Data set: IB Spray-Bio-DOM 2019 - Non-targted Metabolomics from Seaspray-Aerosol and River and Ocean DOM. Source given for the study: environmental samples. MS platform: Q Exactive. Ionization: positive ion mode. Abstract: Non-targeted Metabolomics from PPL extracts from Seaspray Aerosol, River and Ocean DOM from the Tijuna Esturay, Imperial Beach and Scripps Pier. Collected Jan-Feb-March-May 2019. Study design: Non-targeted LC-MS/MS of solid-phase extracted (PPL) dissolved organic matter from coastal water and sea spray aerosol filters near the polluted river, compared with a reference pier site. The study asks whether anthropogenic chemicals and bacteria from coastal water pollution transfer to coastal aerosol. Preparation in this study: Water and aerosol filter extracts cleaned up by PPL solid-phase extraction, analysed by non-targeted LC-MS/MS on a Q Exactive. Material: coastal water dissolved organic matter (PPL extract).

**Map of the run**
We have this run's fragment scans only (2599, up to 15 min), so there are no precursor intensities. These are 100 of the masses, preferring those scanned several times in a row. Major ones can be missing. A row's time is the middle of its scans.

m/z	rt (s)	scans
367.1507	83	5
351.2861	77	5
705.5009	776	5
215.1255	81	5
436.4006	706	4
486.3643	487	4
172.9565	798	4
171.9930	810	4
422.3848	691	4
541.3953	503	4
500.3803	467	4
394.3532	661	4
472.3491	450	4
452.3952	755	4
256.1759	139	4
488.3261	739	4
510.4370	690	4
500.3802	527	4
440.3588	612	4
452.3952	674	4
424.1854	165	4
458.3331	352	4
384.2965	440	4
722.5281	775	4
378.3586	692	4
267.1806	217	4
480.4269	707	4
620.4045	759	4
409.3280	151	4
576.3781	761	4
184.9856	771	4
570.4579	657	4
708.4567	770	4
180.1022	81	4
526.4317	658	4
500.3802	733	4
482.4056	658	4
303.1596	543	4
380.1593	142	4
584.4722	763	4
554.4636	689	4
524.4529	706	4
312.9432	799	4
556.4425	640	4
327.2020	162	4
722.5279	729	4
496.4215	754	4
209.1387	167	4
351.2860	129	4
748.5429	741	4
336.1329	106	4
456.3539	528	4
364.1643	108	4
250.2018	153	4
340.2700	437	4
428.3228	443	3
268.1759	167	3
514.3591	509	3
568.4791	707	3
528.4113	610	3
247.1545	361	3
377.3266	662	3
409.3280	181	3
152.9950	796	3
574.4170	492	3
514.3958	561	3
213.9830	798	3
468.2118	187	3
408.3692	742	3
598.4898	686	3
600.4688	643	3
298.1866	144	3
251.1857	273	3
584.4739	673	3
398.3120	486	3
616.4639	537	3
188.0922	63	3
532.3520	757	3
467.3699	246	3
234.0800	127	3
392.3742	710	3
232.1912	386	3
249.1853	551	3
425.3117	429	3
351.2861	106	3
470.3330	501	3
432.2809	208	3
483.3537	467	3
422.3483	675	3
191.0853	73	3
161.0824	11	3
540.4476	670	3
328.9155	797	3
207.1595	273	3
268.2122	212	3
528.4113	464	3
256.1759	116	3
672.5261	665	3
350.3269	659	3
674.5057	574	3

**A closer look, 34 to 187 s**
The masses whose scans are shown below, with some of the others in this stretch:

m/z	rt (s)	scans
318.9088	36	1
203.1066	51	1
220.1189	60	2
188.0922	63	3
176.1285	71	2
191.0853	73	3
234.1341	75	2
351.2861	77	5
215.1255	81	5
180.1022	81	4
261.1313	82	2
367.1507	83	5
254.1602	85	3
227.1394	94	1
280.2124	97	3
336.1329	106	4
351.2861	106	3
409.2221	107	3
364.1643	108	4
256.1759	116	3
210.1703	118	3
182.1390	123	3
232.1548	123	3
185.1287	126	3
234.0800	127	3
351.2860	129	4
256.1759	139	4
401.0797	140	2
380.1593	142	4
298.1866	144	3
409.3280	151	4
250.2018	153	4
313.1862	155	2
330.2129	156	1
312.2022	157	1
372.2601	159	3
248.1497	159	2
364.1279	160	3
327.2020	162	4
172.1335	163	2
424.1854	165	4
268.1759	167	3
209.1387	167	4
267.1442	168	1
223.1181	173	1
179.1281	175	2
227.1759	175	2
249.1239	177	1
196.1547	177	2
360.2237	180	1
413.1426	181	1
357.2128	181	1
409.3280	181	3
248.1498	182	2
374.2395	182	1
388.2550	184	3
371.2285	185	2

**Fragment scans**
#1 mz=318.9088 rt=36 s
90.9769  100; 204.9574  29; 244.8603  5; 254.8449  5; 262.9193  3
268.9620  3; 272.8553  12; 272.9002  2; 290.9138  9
Reads as inorganic or metal-containing ion. Confidence 0.80.

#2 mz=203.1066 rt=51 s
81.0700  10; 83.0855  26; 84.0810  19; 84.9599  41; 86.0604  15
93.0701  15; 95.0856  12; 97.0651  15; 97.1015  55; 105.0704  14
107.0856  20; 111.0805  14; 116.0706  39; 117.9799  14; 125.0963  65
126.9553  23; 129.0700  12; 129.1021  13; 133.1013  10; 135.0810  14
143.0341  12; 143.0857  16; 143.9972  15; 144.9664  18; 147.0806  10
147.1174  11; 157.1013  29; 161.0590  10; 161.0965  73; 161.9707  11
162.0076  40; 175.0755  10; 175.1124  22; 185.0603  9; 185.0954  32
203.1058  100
Losses from the precursor: H2O to 185.0954, CO to 175.1124, C2H2O to 161.0965, CH2O2 to 157.1013. Low-mass fragments fit 157.1013 C12H13+, 125.0963 C8H13O+, 107.0856 C8H11+, 97.1015 C7H13+, 83.0855 C6H11+. Formula: undetermined. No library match.

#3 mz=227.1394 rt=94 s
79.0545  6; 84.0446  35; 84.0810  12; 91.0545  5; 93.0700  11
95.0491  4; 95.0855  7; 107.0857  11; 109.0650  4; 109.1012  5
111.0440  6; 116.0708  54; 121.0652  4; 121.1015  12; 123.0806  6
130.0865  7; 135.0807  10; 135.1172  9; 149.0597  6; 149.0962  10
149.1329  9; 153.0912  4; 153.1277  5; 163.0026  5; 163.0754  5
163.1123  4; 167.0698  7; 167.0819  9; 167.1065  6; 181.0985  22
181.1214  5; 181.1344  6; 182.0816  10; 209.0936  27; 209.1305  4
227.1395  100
Losses from the precursor: C2H7N to 182.0816, CH2O2 to 181.1344, C2H6O to 181.0985. C11H19N2O3+; most likely C11H18N2O3 as [M+H]+. No structure assigned. Confidence 0.89.

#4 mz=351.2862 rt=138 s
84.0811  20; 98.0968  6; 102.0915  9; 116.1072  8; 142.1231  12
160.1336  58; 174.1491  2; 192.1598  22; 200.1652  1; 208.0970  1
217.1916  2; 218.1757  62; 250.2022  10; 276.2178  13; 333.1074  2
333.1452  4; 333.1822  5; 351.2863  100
Peaks explained: 276.2178 C14H30NO4+, 218.1757 C11H24NO3+, 192.1598 C9H22NO3+, 160.1336 C8H18NO2+, 142.1231 C8H16NO+, 84.0811 C5H10N+. Tentatively CC(O)COC(C)CN(CCN(CC(C)O)CC(C)O)CC(C)O (C17H38N2O5, [M+H]+). Confidence 0.57.
Chance of each structure for C17H38N2O5 [M+H]+:
  CC(O)COC(C)CN(CCN(CC(C)O)CC(C)O)CC(C)O 0.57
  something else 0.43

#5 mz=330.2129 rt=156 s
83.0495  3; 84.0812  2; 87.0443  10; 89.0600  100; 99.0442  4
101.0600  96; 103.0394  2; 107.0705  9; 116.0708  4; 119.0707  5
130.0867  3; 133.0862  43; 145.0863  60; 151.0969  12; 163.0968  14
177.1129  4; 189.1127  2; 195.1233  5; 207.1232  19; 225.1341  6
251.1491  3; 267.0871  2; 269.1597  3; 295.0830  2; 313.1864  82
C13H32NO8+; most likely C13H28O8 as [M+NH4]+. No structure assigned. Confidence 0.99. Likely class: Glycerolipids.
Chance of each structure for C13H28O8 [M+NH4]+:
  OCCOCCOCCOCC(O)COCCOCCO (in silico) 0.07
  OCCOCCOCCOCCOCC(O)COCCO (in silico) 0.04
  pentaerythritol ethoxylate (3/4 EO/OH), OCCOCC(COCCO)(COCCO)COCCO 0.03
  something else 0.86

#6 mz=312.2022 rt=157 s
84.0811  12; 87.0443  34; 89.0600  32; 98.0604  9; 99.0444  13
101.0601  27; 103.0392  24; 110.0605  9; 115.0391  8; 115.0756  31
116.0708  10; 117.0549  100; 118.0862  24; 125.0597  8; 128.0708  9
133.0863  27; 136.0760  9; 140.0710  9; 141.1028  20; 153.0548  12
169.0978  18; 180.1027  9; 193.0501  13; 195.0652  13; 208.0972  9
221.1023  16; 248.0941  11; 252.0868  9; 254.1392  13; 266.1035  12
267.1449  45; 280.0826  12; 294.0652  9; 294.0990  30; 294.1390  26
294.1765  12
Composition C13H30NO7+; not identified further. This ion alone may not settle the call. Confidence 0.96.

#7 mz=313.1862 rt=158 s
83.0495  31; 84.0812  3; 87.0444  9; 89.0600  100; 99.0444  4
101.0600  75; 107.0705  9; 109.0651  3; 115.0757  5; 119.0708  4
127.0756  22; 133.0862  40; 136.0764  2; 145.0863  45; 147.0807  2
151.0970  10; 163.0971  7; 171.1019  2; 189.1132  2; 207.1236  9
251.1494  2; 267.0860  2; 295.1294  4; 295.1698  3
Elutes with scan 5, and the two masses fit one molecule, C13H28O8, as [M+NH4]+ there and [M+H]+ here. The ion is then C13H29O8+.

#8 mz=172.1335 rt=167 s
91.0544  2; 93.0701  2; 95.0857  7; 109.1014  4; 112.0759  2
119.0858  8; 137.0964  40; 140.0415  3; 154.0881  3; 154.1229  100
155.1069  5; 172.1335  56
Assigned ions: 154.1229 C9H16NO+, 137.0964 C9H13O+, 119.0858 C9H11+, 95.0857 C7H11+. Neutral formula C9H17NO2 ([M+H]+); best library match gabapentin, SMILES NCC1(CC(=O)O)CCCCC1. Belongs to Carboxylic acids and derivatives.

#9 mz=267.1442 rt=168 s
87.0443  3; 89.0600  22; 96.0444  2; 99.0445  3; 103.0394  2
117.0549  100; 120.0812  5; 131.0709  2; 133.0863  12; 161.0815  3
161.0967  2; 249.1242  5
C11H23O7+; most likely C11H22O7 as [M+H]+. No structure assigned. Confidence 0.97. Likely class: Carboxylic acids and derivatives.
Chance of each structure for C11H22O7 [M+H]+:
  COC(=O)COCCOCCOCCOCCO 0.22
  something else 0.78

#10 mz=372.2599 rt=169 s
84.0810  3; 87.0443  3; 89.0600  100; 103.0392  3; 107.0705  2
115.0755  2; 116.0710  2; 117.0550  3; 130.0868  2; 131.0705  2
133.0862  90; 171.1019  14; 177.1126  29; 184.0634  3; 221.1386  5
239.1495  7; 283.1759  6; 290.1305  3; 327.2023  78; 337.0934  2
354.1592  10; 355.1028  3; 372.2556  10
Fragment formulas: 327.2023 C14H31O8+, 177.1126 C8H17O4+, 171.1019 C9H15O3+, 89.0600 C4H9O2+. C16H38NO8+; most likely C16H34O8 as [M+NH4]+. No structure assigned. Confidence 0.94. Likely class: Organooxygen compounds.
Chance of each structure for C16H34O8 [M+NH4]+:
  CCOCCOCCOCCOCCOCCOCCOCCO 0.20
  something else 0.80

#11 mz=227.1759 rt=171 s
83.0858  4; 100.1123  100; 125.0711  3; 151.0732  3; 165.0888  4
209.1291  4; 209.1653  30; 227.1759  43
Composition C12H23N2O2+; not identified further. Confidence 1.00.

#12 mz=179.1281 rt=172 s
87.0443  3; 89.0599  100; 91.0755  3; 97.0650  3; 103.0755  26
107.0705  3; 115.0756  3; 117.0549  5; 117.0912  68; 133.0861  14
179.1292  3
Fragment formulas: 117.0912 C6H13O2+, 117.0549 C5H9O3+, 103.0755 C5H11O2+, 89.0599 C4H9O2+. Composition C8H19O4+; not identified further. Confidence 1.00. Likely class: Organooxygen compounds.

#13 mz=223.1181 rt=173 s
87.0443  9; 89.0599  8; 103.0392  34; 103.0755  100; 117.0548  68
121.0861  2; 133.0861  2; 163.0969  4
Fragments: 117.0548 C5H9O3+, 103.0755 C5H11O2+, 103.0392 C4H7O3+, 89.0599 C4H9O2+, 87.0443 C4H7O2+. Composition C9H19O6+; not identified further. Confidence 1.00. Likely class: Carboxylic acids and derivatives.

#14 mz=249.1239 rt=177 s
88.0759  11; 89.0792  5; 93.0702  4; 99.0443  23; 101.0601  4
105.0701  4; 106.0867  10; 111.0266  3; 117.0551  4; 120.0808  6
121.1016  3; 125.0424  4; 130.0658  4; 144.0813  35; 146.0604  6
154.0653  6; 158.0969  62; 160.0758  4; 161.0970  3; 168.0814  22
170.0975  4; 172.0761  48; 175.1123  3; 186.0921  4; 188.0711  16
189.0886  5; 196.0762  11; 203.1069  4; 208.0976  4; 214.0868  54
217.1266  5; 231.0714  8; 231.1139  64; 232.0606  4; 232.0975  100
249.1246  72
C13H17N2O3+; most likely C13H16N2O3 as [M+H]+. No structure assigned. Confidence 0.78.
Chance of each structure for C13H16N2O3 [M+H]+:
  2-amino-3-[2-(2-hydroxyethyl)-1H-indol-3-yl]propanoic acid, NC(Cc1c(CCO)[nH]c2ccccc12)C(=O)O 0.19
  NC(CC12OCCC1Nc1ccccc12)C(=O)O 0.03
  NC(CC12CCOC1Nc1ccccc12)C(=O)O 0.03
  something else 0.75

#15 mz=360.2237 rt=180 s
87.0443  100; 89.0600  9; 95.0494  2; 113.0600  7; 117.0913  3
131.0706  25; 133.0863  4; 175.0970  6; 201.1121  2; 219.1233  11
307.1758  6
Composition C14H34NO9+; not identified further. This ion alone may not settle the call. Confidence 0.91.

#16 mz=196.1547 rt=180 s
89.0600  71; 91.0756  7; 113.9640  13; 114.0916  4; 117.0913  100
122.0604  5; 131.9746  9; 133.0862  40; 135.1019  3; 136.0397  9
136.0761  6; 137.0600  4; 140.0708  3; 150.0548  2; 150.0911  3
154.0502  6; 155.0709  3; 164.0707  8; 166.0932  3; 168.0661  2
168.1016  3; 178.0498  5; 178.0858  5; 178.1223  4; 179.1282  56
Losses from the precursor: NH3 to 179.1282. Likely 2-[2-(2-Ethoxyethoxy)ethoxy]ethanol, CCOCCOCCOCCO (C8H18O4, [M+NH4]+). Confidence 0.71.
Chance of each structure for C8H18O4 [M+NH4]+:
  2-[2-(2-Ethoxyethoxy)ethoxy]ethanol, CCOCCOCCOCCO 0.71
  something else 0.29

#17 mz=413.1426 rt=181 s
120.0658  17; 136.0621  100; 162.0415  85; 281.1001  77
Neutral formula C15H20N6O8 ([M+H]+); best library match N6-Threonylcarbamoyladenosine, SMILES CC(O)C(NC(=O)Nc1ncnc2c1ncn2C1OC(CO)C(O)C1O)C(=O)O.

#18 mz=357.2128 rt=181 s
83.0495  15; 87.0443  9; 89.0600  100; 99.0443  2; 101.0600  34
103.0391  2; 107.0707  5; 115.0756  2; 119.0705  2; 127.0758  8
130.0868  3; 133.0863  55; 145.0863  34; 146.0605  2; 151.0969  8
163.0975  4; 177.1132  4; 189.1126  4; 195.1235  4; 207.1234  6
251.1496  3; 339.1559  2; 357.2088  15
Assigned ions: 151.0969 C6H15O4+, 145.0863 C7H13O3+, 101.0600 C5H9O2+, 89.0600 C4H9O2+, 87.0443 C4H7O2+, 83.0495 C5H7O+. C15H33O9+; most likely C15H32O9 as [M+H]+. No structure assigned. Confidence 0.98. Likely class: Glycerolipids.
Chance of each structure for C15H32O9 [M+H]+:
  1,3-bis[2-[2-(2-hydroxyethoxy)ethoxy]ethoxy]propan-2-ol, OCCOCCOCCOCC(O)COCCOCCOCCO 0.10
  OCCOCCOCCOCCOCC(O)COCCOCCO (in silico) 0.07
  something else 0.83

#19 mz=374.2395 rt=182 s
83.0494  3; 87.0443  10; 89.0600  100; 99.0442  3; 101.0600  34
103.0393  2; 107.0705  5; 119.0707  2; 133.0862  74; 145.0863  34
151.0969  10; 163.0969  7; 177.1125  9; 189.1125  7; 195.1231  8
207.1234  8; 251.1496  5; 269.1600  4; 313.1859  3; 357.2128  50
Comes out with scan 18, and the two masses fit one molecule, C15H32O9, as [M+H]+ there and [M+NH4]+ here. Losses from the precursor: NH3 to 357.2128. Tentatively 1,3-bis[2-[2-(2-hydroxyethoxy)ethoxy]ethoxy]propan-2-ol, OCCOCCOCCOCC(O)COCCOCCOCCO or a related isomer (C15H32O9, [M+NH4]+). Confidence 0.50. Likely class: Glycerolipids.
Chance of each structure for C15H32O9 [M+NH4]+:
  1,3-bis[2-[2-(2-hydroxyethoxy)ethoxy]ethoxy]propan-2-ol, OCCOCCOCCOCC(O)COCCOCCOCCO 0.32
  OCCOCCOCC(COCCOCCO)OCCOCCO 0.07
  OCCOCCOCCOCCOCCOCCOCC(O)CO 0.04
  something else 0.57

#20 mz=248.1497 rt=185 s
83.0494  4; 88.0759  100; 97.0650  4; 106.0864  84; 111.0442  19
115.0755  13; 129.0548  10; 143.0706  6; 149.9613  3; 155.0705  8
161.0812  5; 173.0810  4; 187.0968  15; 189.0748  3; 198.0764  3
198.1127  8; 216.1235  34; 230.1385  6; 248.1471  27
Assigned ions: 106.0864 C4H12NO2+, 88.0759 C4H10NO+. C11H22NO5+; most likely C11H21NO5 as [M+H]+. No structure assigned. Confidence 1.00.
Chance of each structure for C11H21NO5 [M+H]+:
  7-[bis(2-hydroxyethyl)amino]-7-oxoheptanoic acid, O=C(O)CCCCCC(=O)N(CCO)CCO 0.08
  O=C(O)CCCCCC(=O)OCCNCCO (in silico) 0.06
  something else 0.86

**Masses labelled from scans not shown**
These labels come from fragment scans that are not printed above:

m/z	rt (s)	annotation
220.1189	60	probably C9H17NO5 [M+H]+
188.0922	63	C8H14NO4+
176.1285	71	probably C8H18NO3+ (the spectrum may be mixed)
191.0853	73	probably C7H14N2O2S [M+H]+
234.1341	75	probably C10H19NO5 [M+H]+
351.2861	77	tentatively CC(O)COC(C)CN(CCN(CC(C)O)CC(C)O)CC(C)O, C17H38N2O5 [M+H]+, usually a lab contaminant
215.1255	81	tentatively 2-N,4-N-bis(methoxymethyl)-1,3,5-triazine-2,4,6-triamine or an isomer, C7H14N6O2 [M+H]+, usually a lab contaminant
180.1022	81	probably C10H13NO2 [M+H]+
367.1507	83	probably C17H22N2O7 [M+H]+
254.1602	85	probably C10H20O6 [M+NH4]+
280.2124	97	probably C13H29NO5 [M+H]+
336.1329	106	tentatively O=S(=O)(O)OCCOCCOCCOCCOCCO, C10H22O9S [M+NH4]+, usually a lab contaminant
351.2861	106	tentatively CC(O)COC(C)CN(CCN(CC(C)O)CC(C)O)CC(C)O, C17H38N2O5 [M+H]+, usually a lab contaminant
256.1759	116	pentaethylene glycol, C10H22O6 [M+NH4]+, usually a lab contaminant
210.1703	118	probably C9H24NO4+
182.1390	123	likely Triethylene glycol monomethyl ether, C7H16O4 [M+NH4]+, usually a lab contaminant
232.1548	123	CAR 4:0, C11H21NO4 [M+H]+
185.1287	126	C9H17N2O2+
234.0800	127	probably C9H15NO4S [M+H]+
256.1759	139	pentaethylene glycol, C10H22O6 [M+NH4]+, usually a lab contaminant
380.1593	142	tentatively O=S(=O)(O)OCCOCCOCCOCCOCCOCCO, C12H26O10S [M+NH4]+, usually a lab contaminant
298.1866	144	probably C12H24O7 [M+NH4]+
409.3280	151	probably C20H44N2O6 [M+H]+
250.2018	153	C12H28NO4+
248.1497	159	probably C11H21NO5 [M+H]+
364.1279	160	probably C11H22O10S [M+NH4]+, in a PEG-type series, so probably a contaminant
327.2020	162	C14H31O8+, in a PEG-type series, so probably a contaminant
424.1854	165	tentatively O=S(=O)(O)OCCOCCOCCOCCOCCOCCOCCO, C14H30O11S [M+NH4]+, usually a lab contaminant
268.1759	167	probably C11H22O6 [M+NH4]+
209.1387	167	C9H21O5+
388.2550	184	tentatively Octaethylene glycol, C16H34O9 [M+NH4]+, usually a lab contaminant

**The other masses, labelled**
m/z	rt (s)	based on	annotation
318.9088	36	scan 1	probably an inorganic or metal-containing ion
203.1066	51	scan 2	unknown
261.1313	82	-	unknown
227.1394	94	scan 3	probably C11H18N2O3 [M+H]+
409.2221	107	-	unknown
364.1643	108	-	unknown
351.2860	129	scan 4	tentatively CC(O)COC(C)CN(CCN(CC(C)O)CC(C)O)CC(C)O, C17H38N2O5 [M+H]+, usually a lab contaminant
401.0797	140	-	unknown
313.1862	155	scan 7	probably C13H28O8 [M+H]+
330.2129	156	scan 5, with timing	probably [M+NH4]+ of the molecule that gives 313.1862 (C13H28O8)
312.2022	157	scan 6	probably C13H30NO7+
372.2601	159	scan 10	probably C16H34O8 [M+NH4]+, in a PEG-type series, so probably a contaminant
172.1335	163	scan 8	putatively gabapentin, C9H17NO2 [M+H]+
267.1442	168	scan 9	probably C11H22O7 [M+H]+, in a PEG-type series, so probably a contaminant
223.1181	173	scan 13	C9H19O6+, in a PEG-type series, so probably a contaminant
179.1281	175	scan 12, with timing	probably [M+H]+ of the molecule that gives 196.1547 (likely 2-[2-(2-Ethoxyethoxy)ethoxy]ethanol), usually a lab contaminant
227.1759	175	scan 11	C12H23N2O2+
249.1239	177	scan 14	probably C13H16N2O3 [M+H]+
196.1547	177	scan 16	likely 2-[2-(2-Ethoxyethoxy)ethoxy]ethanol, C8H18O4 [M+NH4]+, usually a lab contaminant
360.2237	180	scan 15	probably C14H34NO9+
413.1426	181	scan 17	putatively N6-Threonylcarbamoyladenosine, C15H20N6O8 [M+H]+
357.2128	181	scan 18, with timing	probably [M+H]+ of the molecule that gives 374.2395 (C15H32O9), usually a lab contaminant
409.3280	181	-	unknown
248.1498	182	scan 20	probably C11H21NO5 [M+H]+
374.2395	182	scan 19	tentatively 1,3-bis[2-[2-(2-hydroxyethoxy)ethoxy]ethoxy]propan-2-ol or an isomer, C15H32O9 [M+NH4]+, usually a lab contaminant
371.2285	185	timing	probably [M+H]+ of the molecule that gives 388.2550 (tentatively Octaethylene glycol), usually a lab contaminant

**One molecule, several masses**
- At 155 s, 2 masses probably come from one molecule, C13H28O8: 313.1862 [M+H]+ and 330.2129 [M+NH4]+.
- At 177 s, 2 masses probably come from one molecule, likely 2-[2-(2-Ethoxyethoxy)ethoxy]ethanol (C8H18O4), usually a lab contaminant: 196.1547 [M+NH4]+ and 179.1281 [M+H]+.
- At 182 s, 2 masses probably come from one molecule, tentatively 1,3-bis[2-[2-(2-hydroxyethoxy)ethoxy]ethoxy]propan-2-ol or an isomer (C15H32O9), usually a lab contaminant: 374.2395 [M+NH4]+ and 357.2128 [M+H]+.
- At 184 s, 2 masses probably come from one molecule, tentatively Octaethylene glycol (C16H34O9), usually a lab contaminant: 388.2550 [M+NH4]+ and 371.2285 [M+H]+.